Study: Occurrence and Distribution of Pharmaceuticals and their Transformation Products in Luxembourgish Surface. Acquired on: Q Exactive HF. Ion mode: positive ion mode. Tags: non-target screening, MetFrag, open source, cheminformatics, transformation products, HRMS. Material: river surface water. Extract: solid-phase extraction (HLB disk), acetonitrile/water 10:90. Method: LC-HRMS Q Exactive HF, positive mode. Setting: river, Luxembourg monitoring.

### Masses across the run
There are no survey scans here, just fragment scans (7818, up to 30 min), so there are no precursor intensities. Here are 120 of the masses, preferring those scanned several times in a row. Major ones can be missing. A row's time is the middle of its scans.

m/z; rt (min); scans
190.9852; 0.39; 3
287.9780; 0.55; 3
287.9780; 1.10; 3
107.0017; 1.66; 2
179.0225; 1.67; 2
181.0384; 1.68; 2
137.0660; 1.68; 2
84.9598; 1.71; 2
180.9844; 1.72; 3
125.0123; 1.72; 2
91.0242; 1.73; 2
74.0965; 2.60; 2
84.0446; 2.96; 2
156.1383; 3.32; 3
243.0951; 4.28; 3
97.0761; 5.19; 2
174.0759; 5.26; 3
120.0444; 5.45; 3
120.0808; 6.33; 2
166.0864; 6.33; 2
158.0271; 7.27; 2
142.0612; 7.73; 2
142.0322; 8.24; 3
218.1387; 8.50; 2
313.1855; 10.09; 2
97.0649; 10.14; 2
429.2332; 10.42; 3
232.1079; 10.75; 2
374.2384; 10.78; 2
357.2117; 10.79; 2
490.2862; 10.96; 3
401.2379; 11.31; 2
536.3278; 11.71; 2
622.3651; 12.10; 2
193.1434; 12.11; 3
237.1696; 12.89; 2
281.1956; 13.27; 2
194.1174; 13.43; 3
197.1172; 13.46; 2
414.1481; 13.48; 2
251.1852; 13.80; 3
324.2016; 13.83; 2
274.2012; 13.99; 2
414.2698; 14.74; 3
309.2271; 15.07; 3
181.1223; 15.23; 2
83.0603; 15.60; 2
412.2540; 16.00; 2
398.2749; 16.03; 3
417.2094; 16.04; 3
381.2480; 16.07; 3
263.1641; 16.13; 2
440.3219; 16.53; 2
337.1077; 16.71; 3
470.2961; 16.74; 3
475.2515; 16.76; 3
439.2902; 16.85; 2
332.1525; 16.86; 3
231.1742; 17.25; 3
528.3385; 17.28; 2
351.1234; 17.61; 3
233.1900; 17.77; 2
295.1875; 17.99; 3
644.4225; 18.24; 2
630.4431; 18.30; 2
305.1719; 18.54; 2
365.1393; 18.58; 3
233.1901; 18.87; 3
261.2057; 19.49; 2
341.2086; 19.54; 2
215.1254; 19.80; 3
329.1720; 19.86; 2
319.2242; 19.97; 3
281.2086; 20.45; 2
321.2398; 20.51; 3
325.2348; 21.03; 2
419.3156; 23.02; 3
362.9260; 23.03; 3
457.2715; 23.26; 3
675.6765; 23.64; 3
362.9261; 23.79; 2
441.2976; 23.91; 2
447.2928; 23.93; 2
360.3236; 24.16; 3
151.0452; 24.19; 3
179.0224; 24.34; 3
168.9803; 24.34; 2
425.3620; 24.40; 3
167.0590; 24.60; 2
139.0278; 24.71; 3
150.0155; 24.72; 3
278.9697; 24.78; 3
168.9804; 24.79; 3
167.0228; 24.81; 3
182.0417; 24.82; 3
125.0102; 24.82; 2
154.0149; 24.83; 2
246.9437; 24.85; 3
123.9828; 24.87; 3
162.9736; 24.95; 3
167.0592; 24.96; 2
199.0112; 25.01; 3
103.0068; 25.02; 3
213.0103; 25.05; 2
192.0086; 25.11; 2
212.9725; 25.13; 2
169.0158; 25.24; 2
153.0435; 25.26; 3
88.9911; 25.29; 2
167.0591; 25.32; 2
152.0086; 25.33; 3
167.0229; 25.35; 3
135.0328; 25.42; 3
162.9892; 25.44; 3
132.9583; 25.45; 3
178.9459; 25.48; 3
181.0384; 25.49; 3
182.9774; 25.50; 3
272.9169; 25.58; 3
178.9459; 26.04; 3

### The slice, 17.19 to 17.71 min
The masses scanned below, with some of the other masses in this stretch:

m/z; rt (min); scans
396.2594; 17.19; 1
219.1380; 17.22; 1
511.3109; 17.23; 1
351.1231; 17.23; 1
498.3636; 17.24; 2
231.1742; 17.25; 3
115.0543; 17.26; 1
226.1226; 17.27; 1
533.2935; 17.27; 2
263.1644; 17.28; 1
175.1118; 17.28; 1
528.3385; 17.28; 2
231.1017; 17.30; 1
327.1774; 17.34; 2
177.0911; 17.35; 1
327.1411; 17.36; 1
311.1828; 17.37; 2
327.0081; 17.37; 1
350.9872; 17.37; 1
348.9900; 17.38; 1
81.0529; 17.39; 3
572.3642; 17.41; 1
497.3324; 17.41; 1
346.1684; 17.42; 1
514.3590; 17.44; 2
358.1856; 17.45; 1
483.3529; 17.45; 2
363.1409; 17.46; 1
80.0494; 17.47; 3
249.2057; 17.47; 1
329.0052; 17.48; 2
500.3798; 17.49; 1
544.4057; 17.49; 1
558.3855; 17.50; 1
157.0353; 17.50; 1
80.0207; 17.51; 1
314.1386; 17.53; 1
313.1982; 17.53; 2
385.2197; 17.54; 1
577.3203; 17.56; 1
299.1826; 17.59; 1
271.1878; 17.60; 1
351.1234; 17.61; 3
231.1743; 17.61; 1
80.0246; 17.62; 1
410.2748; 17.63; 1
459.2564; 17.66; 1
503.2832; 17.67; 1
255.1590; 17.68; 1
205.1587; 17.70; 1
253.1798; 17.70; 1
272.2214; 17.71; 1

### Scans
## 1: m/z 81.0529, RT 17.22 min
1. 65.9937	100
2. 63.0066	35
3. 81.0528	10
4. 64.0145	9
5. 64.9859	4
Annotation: Tentative composition C5H6N+. What was isolated is the M+1 isotope of that ion.

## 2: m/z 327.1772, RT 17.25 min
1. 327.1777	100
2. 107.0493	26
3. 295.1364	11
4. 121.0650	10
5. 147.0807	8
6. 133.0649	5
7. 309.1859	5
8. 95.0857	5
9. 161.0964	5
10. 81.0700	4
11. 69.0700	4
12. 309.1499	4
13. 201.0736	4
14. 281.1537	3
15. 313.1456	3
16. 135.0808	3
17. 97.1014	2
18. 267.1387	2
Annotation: Small ions: 121.0650 C8H9O+, 107.0493 C7H7O+, 95.0857 C7H11+, 81.0700 C6H9+, 69.0700 C5H9+. No formula scored well. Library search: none.

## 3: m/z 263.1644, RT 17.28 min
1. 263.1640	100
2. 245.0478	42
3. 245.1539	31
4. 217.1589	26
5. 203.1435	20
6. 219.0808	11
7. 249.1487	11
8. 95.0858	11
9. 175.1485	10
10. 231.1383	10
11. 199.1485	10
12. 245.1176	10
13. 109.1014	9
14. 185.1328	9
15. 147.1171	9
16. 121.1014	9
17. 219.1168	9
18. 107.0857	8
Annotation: Mass differences fit H2O to 245.1539, CH4O to 231.1383, CH2O2 to 217.1589, C2H4O2 to 203.1435. Fragment formulas: 245.1539 C16H21O2+, 217.1589 C15H21O+, 203.1435 C14H19O+. The ion is C16H23O3+. Confidence 1.00.

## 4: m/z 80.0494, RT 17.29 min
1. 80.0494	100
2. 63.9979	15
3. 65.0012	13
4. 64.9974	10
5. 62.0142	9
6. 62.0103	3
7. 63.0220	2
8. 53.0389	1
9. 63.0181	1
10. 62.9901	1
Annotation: Mass differences fit NH3 to 63.0220. Tentative composition C5H6N+.

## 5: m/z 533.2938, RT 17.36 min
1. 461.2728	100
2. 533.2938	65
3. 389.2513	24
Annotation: Assigned product ions: 461.2728 C21H42NaO9+, 389.2513 C18H38NaO7+. Ion C24H46NaO11+, likely [M+Na]+ of C24H46O11; structure open. Confidence 0.75.

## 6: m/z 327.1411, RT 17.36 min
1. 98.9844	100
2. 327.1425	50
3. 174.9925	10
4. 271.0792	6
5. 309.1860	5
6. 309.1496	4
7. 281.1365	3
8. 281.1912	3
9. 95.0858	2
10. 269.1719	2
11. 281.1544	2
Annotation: Ion C14H24NaO7+, likely [M+Na]+ of C14H24O7; structure open. This ion alone may not settle the call. Confidence 0.81.

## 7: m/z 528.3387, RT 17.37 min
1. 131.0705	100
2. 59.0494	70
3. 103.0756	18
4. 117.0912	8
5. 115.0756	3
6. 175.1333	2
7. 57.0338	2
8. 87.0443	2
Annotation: Comes out with scan 5, and together they fit one molecule, C24H46O11, as [M+Na]+ there and [M+NH4]+ here. So this ion is probably C24H50NO11+.

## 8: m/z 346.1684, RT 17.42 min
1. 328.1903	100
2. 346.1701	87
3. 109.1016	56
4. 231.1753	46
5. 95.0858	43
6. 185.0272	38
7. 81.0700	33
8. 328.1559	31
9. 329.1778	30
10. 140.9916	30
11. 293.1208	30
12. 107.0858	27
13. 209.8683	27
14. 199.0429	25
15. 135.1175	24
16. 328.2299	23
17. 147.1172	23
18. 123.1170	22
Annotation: Small ions: 135.1175 C10H15+, 109.1016 C8H13+, 107.0858 C8H11+, 95.0858 C7H11+, 81.0700 C6H9+. No formula scored well. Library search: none.

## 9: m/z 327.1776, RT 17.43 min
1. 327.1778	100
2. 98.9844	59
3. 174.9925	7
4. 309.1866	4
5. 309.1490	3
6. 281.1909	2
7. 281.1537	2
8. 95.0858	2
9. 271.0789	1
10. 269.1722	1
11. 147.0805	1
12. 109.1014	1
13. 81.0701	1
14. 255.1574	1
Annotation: Ranked ion formulas (unconfirmed): C15H28NaO6+, score 0.12. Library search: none.

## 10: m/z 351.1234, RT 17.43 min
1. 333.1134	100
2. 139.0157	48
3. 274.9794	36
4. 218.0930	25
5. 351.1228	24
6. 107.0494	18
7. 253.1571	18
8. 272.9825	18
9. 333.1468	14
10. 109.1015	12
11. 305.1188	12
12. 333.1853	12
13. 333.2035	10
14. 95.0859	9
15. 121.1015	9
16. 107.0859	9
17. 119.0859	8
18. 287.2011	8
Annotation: Mass differences fit H2O to 333.1134, CH2O2 to 305.1188. Small ions: 121.1015 C9H13+, 109.1015 C8H13+, 107.0859 C8H11+, 107.0494 C7H7O+, 95.0859 C7H11+. No formula scored well. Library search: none.

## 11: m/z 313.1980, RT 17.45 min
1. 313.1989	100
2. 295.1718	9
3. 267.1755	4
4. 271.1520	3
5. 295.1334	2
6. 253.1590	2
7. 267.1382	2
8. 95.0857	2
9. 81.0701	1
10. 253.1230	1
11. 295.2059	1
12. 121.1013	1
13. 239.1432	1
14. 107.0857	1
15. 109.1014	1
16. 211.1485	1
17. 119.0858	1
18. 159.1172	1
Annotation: Mass differences fit C3H6 to 271.1520. Small ions: 121.1013 C9H13+, 109.1014 C8H13+, 107.0857 C8H11+, 95.0857 C7H11+, 81.0701 C6H9+. No formula scored well. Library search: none.

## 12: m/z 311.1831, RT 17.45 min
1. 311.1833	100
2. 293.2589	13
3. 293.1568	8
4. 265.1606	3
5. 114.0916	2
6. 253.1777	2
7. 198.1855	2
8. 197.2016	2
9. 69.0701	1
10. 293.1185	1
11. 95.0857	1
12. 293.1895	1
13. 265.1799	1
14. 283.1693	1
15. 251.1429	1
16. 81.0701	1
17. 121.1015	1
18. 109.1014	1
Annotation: Small ions: 121.1015 C9H13+, 114.0916 C6H12NO+, 95.0857 C7H11+, 81.0701 C6H9+, 69.0701 C5H9+. No formula scored well. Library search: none.

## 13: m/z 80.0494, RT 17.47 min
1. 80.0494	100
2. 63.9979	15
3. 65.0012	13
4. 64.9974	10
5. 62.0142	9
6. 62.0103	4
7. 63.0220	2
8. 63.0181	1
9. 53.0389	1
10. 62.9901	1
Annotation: Mass differences fit NH3 to 63.0220. Peaks explained: 63.0220 C5H3+, 53.0389 C4H5+. Tentative composition C5H6N+.

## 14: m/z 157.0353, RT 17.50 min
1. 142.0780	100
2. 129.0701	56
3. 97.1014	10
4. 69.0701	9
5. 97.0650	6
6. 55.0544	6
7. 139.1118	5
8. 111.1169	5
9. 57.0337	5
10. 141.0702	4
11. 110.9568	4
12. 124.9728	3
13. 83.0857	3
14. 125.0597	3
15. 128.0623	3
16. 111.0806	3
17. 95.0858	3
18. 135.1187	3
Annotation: No formula scored well. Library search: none.

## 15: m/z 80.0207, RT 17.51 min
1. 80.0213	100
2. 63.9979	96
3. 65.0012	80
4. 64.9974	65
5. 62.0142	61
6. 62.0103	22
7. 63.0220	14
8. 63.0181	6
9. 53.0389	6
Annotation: Mass differences fit H2O to 62.0103. No formula scored well. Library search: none.

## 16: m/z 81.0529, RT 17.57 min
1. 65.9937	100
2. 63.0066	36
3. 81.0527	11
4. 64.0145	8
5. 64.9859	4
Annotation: Tentative composition C5H6N+. What was isolated is the M+1 isotope of that ion.

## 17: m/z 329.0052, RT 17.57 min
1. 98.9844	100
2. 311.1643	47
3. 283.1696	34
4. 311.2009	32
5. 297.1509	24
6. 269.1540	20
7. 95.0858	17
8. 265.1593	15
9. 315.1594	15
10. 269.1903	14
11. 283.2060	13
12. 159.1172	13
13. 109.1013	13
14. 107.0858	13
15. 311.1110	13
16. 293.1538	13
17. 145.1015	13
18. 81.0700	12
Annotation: Small ions: 109.1013 C8H13+, 107.0858 C8H11+, 95.0858 C7H11+, 81.0700 C6H9+. No formula scored well. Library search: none.

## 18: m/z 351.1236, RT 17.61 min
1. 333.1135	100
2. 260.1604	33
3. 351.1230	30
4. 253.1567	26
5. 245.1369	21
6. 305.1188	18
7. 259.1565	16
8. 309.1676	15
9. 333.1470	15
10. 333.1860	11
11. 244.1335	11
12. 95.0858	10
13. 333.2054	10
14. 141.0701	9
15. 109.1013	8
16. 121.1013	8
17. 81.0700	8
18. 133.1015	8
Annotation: Mass differences fit H2O to 333.1135, CH2O2 to 305.1188. Tentative composition C21H19O5+. This scan alone may not settle the call.

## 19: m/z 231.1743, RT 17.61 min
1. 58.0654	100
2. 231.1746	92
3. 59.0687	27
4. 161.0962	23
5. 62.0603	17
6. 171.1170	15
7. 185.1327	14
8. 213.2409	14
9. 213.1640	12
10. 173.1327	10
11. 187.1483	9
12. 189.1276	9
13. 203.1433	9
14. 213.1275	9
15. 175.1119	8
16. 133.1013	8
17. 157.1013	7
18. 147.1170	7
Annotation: Mass differences fit H2O to 213.1640, C2H6O to 185.1327. Peaks explained: 171.1170 C13H15+, 161.0962 C11H13O+. Tentative composition C16H23O+.

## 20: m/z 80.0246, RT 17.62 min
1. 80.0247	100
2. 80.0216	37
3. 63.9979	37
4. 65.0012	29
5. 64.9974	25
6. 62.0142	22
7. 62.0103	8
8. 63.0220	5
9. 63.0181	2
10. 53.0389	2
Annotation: Mass differences fit H2O to 62.0142. The ion is C2H7OS+. What was isolated is the M+1 isotope of that ion.

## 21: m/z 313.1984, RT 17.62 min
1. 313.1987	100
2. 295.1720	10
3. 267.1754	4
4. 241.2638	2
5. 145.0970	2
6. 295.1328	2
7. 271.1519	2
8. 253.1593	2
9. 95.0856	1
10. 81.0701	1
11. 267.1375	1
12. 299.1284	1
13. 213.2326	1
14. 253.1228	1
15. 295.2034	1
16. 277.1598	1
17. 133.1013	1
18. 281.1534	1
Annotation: Mass differences fit C3H6 to 271.1519. Small ions: 133.1013 C10H13+, 95.0856 C7H11+, 81.0701 C6H9+. No formula scored well. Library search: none.

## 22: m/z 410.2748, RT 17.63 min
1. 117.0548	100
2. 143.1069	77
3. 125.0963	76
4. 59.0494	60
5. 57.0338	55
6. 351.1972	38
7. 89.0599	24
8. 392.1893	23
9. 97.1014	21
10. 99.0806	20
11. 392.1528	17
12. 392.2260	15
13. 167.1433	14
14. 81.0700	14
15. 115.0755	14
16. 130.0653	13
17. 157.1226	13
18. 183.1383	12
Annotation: Fragment formulas: 143.1069 C8H15O2+, 125.0963 C8H13O+, 117.0548 C5H9O3+. Ion C19H40NO8+, likely [M+NH4]+ of C19H36O8; structure open. Confidence 0.75.

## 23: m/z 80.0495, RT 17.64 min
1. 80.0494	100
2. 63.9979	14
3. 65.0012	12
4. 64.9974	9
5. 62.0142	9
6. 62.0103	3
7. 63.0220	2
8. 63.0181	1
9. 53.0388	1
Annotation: Mass differences fit NH3 to 63.0220. Tentative composition C5H6N+.

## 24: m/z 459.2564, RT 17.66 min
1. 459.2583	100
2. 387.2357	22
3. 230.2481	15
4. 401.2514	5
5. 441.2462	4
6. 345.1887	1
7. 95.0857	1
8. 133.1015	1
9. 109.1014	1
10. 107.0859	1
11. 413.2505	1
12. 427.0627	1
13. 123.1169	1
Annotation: Mass differences fit H2O to 441.2462. Ion C21H40NaO9+, likely [M+Na]+ of C21H40O9; structure open. This ion alone may not settle the call. Confidence 0.83.

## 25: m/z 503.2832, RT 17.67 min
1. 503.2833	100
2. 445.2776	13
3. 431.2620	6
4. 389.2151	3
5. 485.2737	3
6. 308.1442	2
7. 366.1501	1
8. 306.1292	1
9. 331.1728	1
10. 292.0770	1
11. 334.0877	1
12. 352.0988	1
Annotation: Mass differences fit H2O to 485.2737. Ranked ion formulas (unconfirmed): C29H43O5S+, score 0.15. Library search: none.

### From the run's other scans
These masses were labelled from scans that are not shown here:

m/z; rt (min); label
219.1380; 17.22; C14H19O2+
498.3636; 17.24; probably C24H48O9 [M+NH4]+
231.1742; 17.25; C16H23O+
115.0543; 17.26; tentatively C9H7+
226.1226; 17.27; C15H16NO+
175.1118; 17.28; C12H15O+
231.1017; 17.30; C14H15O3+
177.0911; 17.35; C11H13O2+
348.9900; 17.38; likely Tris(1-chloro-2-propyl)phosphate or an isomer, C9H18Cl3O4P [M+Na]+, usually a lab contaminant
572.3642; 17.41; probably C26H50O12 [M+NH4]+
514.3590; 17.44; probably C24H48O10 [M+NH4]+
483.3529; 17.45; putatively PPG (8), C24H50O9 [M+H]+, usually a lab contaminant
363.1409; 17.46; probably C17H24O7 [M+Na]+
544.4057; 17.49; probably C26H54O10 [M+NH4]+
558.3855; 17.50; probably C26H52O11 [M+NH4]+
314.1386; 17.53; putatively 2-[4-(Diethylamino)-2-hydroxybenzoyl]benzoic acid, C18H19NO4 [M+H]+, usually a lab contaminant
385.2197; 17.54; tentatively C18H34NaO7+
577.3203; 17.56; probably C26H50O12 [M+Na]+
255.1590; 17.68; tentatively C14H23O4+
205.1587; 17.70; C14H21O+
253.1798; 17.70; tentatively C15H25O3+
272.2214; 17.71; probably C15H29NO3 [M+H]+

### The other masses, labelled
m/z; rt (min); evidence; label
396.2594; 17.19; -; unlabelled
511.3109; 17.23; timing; probably [M+H]+ of the molecule that gives 528.3385 (C24H46O11)
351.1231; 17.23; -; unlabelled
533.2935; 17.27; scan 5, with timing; probably [M+Na]+ of the molecule that gives 528.3385 (C24H46O11)
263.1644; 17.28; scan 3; C16H23O3+
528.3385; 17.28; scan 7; probably C24H46O11 [M+NH4]+
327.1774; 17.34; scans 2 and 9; unlabelled
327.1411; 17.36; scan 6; probably C14H24O7 [M+Na]+
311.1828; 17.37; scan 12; unlabelled
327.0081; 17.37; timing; probably [M+H]+ of the molecule that gives 348.9900 (likely Tris(1-chloro-2-propyl)phosphate or an isomer), usually a lab contaminant
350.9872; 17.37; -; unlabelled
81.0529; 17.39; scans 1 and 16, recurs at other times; perhaps an isotope peak of C5H6N+ (perhaps background, or a peak's tail)
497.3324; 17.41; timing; probably [M+H]+ of the molecule that gives 514.3590 (C24H48O10)
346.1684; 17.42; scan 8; unlabelled
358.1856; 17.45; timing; probably [M+NH4]+ of the molecule that gives 363.1409 (C17H24O7)
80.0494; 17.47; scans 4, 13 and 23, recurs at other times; tentatively C5H6N+ (perhaps background, or a peak's tail)
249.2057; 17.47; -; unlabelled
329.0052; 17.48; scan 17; unlabelled
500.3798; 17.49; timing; probably [M+NH4]+ of the molecule that gives 483.3529 (putatively PPG (8)), usually a lab contaminant
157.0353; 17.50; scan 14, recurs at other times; unlabelled (perhaps background, or a peak's tail)
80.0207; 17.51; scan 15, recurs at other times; unlabelled (perhaps background, or a peak's tail)
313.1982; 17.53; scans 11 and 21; unlabelled
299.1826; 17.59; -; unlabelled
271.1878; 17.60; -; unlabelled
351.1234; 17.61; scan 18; tentatively C21H19O5+
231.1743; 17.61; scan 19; tentatively C16H23O+
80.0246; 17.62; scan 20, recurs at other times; perhaps an isotope peak of C2H7OS+ (perhaps background, or a peak's tail)
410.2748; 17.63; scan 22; probably C19H36O8 [M+NH4]+
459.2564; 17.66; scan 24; probably C21H40O9 [M+Na]+
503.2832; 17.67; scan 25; unlabelled

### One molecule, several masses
- At 17.28 min, 3 masses probably come from one molecule, C24H46O11: 528.3385 [M+NH4]+, 511.3109 [M+H]+ and 533.2935 [M+Na]+.
- At 17.38 min, 2 masses probably come from one molecule, likely Tris(1-chloro-2-propyl)phosphate or an isomer (C9H18Cl3O4P), usually a lab contaminant: 348.9900 [M+Na]+ and 327.0081 [M+H]+.
- At 17.44 min, 2 masses probably come from one molecule, C24H48O10: 514.3590 [M+NH4]+ and 497.3324 [M+H]+.
- At 17.45 min, 2 masses probably come from one molecule, putatively PPG (8) (C24H50O9), usually a lab contaminant: 483.3529 [M+H]+ and 500.3798 [M+NH4]+.
- At 17.46 min, 2 masses probably come from one molecule, C17H24O7: 363.1409 [M+Na]+ and 358.1856 [M+NH4]+.